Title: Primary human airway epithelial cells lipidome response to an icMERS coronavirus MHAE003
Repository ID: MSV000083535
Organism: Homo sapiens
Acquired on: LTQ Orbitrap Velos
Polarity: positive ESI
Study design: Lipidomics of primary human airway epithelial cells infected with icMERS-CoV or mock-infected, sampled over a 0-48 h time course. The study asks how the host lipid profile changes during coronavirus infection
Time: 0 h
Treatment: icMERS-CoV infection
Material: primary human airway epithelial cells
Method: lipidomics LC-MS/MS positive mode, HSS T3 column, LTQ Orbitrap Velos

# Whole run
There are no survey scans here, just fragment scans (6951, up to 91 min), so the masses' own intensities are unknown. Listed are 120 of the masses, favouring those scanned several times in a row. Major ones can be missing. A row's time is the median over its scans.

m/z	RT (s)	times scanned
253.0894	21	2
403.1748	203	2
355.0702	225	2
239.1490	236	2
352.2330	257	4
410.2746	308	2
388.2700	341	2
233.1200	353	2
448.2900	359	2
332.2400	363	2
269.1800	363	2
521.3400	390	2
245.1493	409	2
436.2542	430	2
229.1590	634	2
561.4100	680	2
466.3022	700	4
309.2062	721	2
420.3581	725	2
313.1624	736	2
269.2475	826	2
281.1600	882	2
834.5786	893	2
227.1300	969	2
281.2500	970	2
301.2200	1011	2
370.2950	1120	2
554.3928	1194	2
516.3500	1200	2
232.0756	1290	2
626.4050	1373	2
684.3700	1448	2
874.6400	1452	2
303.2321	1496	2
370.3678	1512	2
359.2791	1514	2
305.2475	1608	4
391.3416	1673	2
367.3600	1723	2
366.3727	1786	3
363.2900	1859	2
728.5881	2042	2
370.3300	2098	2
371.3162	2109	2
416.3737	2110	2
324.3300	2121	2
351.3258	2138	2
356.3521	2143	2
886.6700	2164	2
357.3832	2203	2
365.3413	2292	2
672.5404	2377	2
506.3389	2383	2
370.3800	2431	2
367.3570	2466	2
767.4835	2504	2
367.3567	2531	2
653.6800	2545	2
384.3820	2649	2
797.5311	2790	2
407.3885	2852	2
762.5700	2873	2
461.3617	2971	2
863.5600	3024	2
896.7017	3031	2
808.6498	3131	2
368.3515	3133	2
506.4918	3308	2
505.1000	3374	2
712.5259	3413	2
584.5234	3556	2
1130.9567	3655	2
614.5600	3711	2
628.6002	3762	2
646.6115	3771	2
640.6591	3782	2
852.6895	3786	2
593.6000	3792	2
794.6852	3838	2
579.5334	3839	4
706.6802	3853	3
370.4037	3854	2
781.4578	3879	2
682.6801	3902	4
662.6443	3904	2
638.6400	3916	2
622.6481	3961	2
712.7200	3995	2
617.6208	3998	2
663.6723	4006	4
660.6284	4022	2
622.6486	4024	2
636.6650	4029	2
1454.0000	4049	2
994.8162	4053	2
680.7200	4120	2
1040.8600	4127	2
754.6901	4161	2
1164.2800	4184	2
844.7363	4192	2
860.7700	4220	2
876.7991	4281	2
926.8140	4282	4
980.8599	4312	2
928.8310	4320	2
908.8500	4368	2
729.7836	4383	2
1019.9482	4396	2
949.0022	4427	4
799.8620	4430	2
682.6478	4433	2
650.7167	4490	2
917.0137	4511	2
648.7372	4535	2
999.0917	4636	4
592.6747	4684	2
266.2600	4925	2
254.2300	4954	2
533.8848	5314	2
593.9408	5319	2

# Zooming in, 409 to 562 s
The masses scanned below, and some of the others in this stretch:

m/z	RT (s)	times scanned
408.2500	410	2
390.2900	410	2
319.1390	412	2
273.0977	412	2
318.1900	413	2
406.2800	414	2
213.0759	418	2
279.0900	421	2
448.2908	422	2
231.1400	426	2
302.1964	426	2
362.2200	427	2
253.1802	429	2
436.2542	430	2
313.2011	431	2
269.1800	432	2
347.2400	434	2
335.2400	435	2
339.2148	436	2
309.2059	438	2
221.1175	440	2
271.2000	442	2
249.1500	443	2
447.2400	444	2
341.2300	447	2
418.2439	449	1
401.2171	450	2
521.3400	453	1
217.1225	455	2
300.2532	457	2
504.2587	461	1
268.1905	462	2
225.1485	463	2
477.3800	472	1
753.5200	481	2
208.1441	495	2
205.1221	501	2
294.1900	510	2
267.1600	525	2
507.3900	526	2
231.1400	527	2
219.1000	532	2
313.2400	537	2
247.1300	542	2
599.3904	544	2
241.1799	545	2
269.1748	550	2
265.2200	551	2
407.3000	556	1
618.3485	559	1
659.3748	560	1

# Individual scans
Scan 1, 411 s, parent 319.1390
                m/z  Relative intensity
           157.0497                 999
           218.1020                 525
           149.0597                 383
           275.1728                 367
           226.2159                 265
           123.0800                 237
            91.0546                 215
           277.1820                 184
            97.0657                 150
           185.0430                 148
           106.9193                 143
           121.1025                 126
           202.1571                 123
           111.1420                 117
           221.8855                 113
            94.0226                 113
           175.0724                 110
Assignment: [M+H]+ of C14H22O8, probably Acetyltriethyl citrate, CCOC(=O)CC(CC(=O)OCC)(OC(C)=O)C(=O)OCC.

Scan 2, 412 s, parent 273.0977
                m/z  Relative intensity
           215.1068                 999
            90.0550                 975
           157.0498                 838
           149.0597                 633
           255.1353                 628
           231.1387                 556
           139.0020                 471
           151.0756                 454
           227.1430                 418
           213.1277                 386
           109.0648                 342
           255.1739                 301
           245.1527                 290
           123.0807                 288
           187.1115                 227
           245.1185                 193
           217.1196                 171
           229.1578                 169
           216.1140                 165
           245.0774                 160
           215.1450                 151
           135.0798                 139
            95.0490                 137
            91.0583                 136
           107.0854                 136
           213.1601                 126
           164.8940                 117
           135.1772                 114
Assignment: Fragments with one fitting formula: 123.0807 C8H11O+, 107.0854 C8H11+, 90.0550 C3H8NO2+. No formula scored well. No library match.

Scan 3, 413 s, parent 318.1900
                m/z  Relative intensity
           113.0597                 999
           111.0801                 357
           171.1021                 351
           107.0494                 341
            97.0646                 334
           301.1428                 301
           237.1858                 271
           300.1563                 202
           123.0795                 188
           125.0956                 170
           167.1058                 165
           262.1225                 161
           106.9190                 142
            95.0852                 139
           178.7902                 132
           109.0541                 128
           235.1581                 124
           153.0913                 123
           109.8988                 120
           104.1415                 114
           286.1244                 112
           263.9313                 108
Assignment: Ranked ion formulas (unconfirmed): C15H28NO6+, score 0.61. The first would be C15H27NO6 as [M+H]+. Assuming C15H28NO6+: assigned ions: 171.1021 C9H15O3+, 167.1058 C10H15O2+, 153.0913 C9H13O2+, 125.0956 C8H13O+, 123.0795 C8H11O+, 113.0597 C6H9O2+, 111.0801 C7H11O+, 107.0494 C7H7O+, 97.0646 C6H9O+, 95.0852 C7H11+. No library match.

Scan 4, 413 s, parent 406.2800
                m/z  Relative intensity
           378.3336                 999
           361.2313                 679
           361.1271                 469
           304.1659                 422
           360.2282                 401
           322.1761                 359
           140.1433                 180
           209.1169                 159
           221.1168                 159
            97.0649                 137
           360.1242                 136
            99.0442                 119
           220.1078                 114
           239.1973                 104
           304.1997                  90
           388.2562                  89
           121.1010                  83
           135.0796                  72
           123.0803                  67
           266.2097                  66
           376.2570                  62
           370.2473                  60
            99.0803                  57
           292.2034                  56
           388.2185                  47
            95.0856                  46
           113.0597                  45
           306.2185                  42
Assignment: Fragments with one fitting formula: 140.1433 C9H18N+, 121.1010 C9H13+. No formula scored well. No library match.

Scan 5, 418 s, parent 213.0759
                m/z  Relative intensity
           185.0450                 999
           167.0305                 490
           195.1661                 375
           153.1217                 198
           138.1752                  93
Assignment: Ion formula probably C10H13O5+. Some main peaks are unassigned, so the spectrum may be mixed.

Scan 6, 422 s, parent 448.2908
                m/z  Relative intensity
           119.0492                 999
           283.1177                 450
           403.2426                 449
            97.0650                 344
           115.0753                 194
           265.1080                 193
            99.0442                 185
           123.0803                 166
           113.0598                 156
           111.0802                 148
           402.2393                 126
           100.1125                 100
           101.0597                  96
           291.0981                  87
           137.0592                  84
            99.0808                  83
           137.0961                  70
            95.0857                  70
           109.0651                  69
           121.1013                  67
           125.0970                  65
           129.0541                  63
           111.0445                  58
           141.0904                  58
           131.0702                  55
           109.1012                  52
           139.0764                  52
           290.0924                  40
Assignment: Ion formula probably C22H42NO8+. The call may need more than this one scan.
Assigned peaks:
- 95.0857 C7H11+
- 97.0650 C6H9O+
- 99.0442 C5H7O2+
- 99.0808 C6H11O+
- 101.0597 C5H9O2+
- 109.0651 C7H9O+
- 109.1012 C8H13+
- 111.0445 C6H7O2+
- 111.0802 C7H11O+
- 113.0598 C6H9O2+
- 115.0753 C6H11O2+
- 119.0492 C8H7O+
- 121.1013 C9H13+
- 123.0803 C8H11O+
- 125.0970 C8H13O+
- 129.0541 C6H9O3+
- 131.0702 C6H11O3+
- 137.0592 C8H9O2+
- 137.0961 C9H13O+
- 139.0764 C8H11O2+
- 141.0904 C8H13O2+

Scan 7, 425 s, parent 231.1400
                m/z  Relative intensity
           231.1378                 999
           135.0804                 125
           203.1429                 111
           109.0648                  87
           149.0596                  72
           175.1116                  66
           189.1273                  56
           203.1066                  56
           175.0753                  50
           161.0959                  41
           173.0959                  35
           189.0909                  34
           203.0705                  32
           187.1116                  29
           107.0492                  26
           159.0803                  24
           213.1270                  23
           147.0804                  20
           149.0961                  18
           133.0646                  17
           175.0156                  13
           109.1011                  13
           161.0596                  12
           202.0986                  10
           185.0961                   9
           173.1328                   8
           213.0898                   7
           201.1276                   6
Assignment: Ion C15H19O2+, likely [M+H]+ of C15H18O2; structure open.
Assigned peaks:
- 107.0492 C7H7O+
- 109.0648 C7H9O+
- 109.1011 C8H13+
- 133.0646 C9H9O+ (loss of C6H10O)
- 135.0804 C9H11O+ (loss of C6H8O)
- 147.0804 C10H11O+ (loss of C5H8O)
- 149.0596 C9H9O2+ (loss of C6H10)
- 149.0961 C10H13O+ (loss of C5H6O)
- 159.0803 C11H11O+ (loss of C4H8O)
- 161.0596 C10H9O2+ (loss of C5H10)
- 161.0959 C11H13O+ (loss of C4H6O)
- 173.0959 C12H13O+ (loss of C3H6O)
- 173.1328 C13H17+ (loss of C2H2O2)
- 175.0753 C11H11O2+ (loss of C4H8)
- 175.1116 C12H15O+ (loss of C3H4O)
- 185.0961 C13H13O+ (loss of C2H6O)
- 187.1116 C13H15O+ (loss of C2H4O)
- 189.0909 C12H13O2+ (loss of C3H6)
- 189.1273 C13H17O+ (loss of C2H2O)
- 201.1276 C14H17O+ (loss of CH2O)
- 203.1066 C13H15O2+ (loss of C2H4)
- 203.1429 C14H19O+ (loss of CO)
- 213.1270 C15H17O+ (loss of H2O)
- 231.1378 precursor

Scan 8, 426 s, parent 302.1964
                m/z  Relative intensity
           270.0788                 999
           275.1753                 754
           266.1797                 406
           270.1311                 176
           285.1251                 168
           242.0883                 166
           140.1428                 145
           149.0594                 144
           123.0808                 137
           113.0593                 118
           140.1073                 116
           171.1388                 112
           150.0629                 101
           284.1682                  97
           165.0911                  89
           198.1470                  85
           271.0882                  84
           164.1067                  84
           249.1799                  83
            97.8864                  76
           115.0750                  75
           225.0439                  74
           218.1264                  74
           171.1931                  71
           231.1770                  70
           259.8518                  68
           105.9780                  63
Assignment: Mass differences fit C6H10O5 to 140.1428. Fragments with one fitting formula: 171.1388 C10H19O2+, 140.1428 C9H18N+, 140.1073 C8H14NO+, 123.0808 C8H11O+. No formula scored well. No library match.

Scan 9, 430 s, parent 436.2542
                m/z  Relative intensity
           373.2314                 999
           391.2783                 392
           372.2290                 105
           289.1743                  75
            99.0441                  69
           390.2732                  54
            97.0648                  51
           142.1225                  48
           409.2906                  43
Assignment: Ion formula probably C20H38NO9+. The call may need more than this one scan.

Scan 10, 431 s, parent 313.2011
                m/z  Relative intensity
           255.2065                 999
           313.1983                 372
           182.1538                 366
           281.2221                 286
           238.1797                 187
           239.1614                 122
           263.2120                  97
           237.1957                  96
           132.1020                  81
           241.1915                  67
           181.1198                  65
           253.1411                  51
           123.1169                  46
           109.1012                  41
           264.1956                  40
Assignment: Ion formula probably C17H29O5+. A better scan would help confirm this.

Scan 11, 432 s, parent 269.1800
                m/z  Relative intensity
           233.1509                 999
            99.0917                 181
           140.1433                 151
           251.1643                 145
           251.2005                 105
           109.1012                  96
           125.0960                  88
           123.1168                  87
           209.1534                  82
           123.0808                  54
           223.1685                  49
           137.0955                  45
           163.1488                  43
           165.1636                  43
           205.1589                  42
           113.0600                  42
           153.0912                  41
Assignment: Fragments with one fitting formula: 140.1433 C9H18N+, 99.0917 C5H11N2+. No formula scored well. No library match.

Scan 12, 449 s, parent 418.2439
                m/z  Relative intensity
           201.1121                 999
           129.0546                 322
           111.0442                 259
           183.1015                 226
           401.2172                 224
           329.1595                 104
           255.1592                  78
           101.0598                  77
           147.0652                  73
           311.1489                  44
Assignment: C20H32O8, [M+NH4]+: (AA-BD)2 cylic or an isomer (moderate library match). O=C1CCCCC(=O)OCCCCOC(=O)CCCCC(=O)OCCCCO1.
Assigned peaks:
- 101.0598 C5H9O2+
- 111.0442 C6H7O2+
- 129.0546 C6H9O3+
- 147.0652 C6H11O4+
- 183.1015 C10H15O3+
- 201.1121 C10H17O4+
- 255.1592 C14H23O4+
- 401.2172 C20H33O8+ (loss of NH3)

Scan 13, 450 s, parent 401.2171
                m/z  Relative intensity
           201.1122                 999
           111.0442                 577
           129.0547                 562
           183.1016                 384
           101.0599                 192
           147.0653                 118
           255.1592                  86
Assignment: Elutes with scan 12, and together they fit one molecule, C20H32O8, as [M+NH4]+ there and [M+H]+ here. So this ion is probably C20H33O8+.
Assigned peaks:
- 101.0599 C5H9O2+
- 111.0442 C6H7O2+
- 129.0547 C6H9O3+
- 147.0653 C6H11O4+
- 183.1016 C10H15O3+
- 201.1122 C10H17O4+
- 255.1592 C14H23O4+

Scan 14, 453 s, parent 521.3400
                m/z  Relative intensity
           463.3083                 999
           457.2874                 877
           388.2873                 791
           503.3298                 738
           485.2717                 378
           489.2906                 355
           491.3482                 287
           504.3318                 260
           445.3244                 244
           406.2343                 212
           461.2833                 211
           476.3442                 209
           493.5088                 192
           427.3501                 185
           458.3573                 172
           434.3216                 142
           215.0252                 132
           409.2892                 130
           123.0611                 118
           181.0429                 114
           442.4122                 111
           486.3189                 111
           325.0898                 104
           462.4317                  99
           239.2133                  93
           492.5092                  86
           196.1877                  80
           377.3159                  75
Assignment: Mass differences fit H2O to 503.3298. Ranked ion formulas (unconfirmed): C29H49N2O4S+, score 0.20. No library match.

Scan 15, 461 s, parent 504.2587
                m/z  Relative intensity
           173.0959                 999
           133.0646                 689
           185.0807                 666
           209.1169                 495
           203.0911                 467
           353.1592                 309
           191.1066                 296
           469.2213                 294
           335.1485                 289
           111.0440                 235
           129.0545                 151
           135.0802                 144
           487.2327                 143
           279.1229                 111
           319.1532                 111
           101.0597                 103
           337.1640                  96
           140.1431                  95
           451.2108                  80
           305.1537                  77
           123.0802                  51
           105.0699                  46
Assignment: Ion C27H38NO8+, likely [M+NH4]+ of C27H34O8; structure open.
Chance of each structure for C27H34O8 [M+NH4]+:
- CC(C)(c1ccc(OCC(O)COC(=O)CCCCC(=O)O)cc1)c1ccc(OCC2CO2)cc1 (in silico), p=0.18
- other, p=0.82
Assigned peaks:
- 101.0597 C5H9O2+
- 105.0699 C8H9+
- 111.0440 C6H7O2+
- 123.0802 C8H11O+
- 129.0545 C6H9O3+
- 133.0646 C9H9O+
- 135.0802 C9H11O+
- 173.0959 C12H13O+
- 185.0807 C9H13O4+
- 191.1066 C12H15O2+
- 203.0911 C9H15O5+
- 209.1169 C12H17O3+
- 279.1229 C15H19O5+
- 319.1532 C18H23O5+
- 335.1485 C18H23O6+
- 337.1640 C18H25O6+
- 353.1592 C18H25O7+
- 451.2108 C27H31O6+ (loss of 2 H2O + NH3)
- 469.2213 C27H33O7+ (loss of H2O + NH3)
- 487.2327 C27H35O8+ (loss of NH3)

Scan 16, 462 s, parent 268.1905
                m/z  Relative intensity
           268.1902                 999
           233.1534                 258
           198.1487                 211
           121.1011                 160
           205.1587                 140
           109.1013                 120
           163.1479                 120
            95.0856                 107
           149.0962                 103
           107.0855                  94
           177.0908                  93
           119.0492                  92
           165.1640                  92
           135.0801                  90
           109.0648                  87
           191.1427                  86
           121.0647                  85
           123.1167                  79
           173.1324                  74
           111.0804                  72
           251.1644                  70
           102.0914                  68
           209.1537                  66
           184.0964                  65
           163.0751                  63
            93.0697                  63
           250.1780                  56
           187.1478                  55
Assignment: Composition C15H26NO3+; not identified further.
Assigned peaks:
- 93.0697 C7H9+
- 95.0856 C7H11+
- 102.0914 C5H12NO+
- 107.0855 C8H11+
- 109.0648 C7H9O+
- 109.1013 C8H13+
- 111.0804 C7H11O+
- 119.0492 C8H7O+
- 121.0647 C8H9O+
- 121.1011 C9H13+
- 123.1167 C9H15+
- 135.0801 C9H11O+
- 149.0962 C10H13O+
- 163.1479 C12H19+
- 165.1640 C12H21+
- 173.1324 C13H17+
- 184.0964 C9H14NO3+ (loss of C6H12)
- 187.1478 C14H19+
- 191.1427 C13H19O+ (loss of C2H7NO2)
- 198.1487 C11H20NO2+ (loss of C4H6O)
- 205.1587 C14H21O+ (loss of CH5NO2)
- 209.1537 C13H21O2+ (loss of C2H5NO)
- 233.1534 C15H21O2+ (loss of H2O + NH3)
- 251.1644 C15H23O3+ (loss of NH3)
- 268.1902 precursor

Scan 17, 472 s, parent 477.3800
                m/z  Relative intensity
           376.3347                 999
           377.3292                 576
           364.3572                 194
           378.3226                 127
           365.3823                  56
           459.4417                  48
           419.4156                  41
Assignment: Ranked ion formulas (unconfirmed): C27H49N4O3+, score 0.16. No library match.

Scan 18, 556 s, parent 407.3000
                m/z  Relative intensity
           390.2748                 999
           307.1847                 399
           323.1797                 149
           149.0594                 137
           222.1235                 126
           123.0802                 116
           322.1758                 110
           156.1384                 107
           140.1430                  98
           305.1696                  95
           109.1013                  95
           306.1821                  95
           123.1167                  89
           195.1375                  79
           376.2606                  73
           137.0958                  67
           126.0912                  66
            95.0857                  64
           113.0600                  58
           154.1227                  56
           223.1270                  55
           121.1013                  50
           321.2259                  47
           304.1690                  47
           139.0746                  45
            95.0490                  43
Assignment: Ion formula probably C22H39N4O3+.
Assigned peaks:
- 95.0490 C6H7O+
- 95.0857 C7H11+
- 109.1013 C8H13+
- 113.0600 C6H9O2+
- 121.1013 C9H13+
- 123.0802 C8H11O+
- 123.1167 C9H15+
- 126.0912 C7H12NO+
- 137.0958 C9H13O+
- 139.0746 C8H11O2+
- 140.1430 C9H18N+
- 149.0594 C9H9O2+
- 154.1227 C9H16NO+
- 156.1384 C9H18NO+
- 195.1375 C12H19O2+
- 222.1235 C11H16N3O2+
- 306.1821 C16H24N3O3+
- 376.2606 C21H34N3O3+ (loss of CH5N)
- 390.2748 C22H36N3O3+ (loss of NH3)

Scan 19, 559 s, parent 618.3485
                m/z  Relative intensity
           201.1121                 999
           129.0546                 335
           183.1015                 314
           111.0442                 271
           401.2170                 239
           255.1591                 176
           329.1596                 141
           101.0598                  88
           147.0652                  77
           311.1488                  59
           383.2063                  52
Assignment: [M+NH4]+ of C30H48O12, probably (AA-BD)3 cyclic, O=C1CCCCC(=O)OCCCCOC(=O)CCCCC(=O)OCCCCOC(=O)CCCCC(=O)OCCCCO1.
Chance of each structure for C30H48O12 [M+NH4]+:
- (AA-BD)3 cyclic, O=C1CCCCC(=O)OCCCCOC(=O)CCCCC(=O)OCCCCOC(=O)CCCCC(=O)OCCCCO1, p=0.82
- other, p=0.18
Assigned peaks:
- 101.0598 C5H9O2+
- 111.0442 C6H7O2+
- 129.0546 C6H9O3+
- 147.0652 C6H11O4+
- 183.1015 C10H15O3+
- 201.1121 C10H17O4+
- 255.1591 C14H23O4+
- 311.1488 C16H23O6+
- 329.1596 C16H25O7+
- 383.2063 C20H31O7+
- 401.2170 C20H33O8+

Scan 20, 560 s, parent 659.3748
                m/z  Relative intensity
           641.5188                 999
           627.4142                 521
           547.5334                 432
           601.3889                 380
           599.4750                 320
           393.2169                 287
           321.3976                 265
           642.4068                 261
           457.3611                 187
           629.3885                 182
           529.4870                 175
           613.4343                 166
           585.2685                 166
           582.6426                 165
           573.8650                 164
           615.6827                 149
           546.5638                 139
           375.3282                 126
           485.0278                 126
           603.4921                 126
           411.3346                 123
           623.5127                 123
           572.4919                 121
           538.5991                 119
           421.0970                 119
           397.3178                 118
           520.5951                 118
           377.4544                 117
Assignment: Composition C32H55N2O12+; not identified further. Another ion of the same compound would help confirm this. Some main peaks are unassigned, so the spectrum may be mixed.

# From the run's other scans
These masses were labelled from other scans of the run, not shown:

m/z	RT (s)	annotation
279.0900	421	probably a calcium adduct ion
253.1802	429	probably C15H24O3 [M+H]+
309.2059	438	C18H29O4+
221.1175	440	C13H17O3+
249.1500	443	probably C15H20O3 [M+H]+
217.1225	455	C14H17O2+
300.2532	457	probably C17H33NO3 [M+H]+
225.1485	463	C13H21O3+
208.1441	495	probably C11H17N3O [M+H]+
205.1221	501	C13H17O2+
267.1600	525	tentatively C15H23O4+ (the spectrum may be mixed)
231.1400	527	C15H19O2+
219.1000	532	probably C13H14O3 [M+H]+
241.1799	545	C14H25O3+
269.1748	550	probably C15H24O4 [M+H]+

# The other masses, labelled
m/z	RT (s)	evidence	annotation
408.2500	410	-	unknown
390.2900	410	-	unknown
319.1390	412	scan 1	likely Acetyltriethyl citrate, C14H22O8 [M+H]+, usually a lab contaminant
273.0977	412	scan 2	unknown
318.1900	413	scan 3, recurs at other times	unknown (perhaps background, or a peak's tail)
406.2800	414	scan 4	unknown
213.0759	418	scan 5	tentatively C10H13O5+ (the spectrum may be mixed)
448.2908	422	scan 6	tentatively C22H42NO8+
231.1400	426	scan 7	probably C15H18O2 [M+H]+
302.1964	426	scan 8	unknown
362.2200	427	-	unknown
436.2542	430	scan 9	tentatively C20H38NO9+
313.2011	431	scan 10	tentatively C17H29O5+
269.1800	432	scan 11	unknown
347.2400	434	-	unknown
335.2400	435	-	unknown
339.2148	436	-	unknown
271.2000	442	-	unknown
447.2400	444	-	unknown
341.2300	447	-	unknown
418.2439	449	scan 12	tentatively (AA-BD)2 cylic or an isomer, C20H32O8 [M+NH4]+, usually a lab contaminant
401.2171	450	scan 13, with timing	probably [M+H]+ of the molecule that gives 418.2439 (tentatively (AA-BD)2 cylic or an isomer), usually a lab contaminant
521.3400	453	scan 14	unknown
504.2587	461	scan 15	probably C27H34O8 [M+NH4]+
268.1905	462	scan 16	C15H26NO3+
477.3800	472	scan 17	unknown
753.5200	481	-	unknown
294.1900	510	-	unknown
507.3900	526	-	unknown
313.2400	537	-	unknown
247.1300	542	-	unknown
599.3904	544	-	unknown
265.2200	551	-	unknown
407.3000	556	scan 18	tentatively C22H39N4O3+
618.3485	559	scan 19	likely (AA-BD)3 cyclic, C30H48O12 [M+NH4]+, usually a lab contaminant
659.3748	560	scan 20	probably C32H55N2O12+ (the spectrum may be mixed)

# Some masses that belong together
- At 449 s, 2 masses probably come from one molecule, tentatively (AA-BD)2 cylic or an isomer (C20H32O8), usually a lab contaminant: 418.2439 [M+NH4]+ and 401.2171 [M+H]+.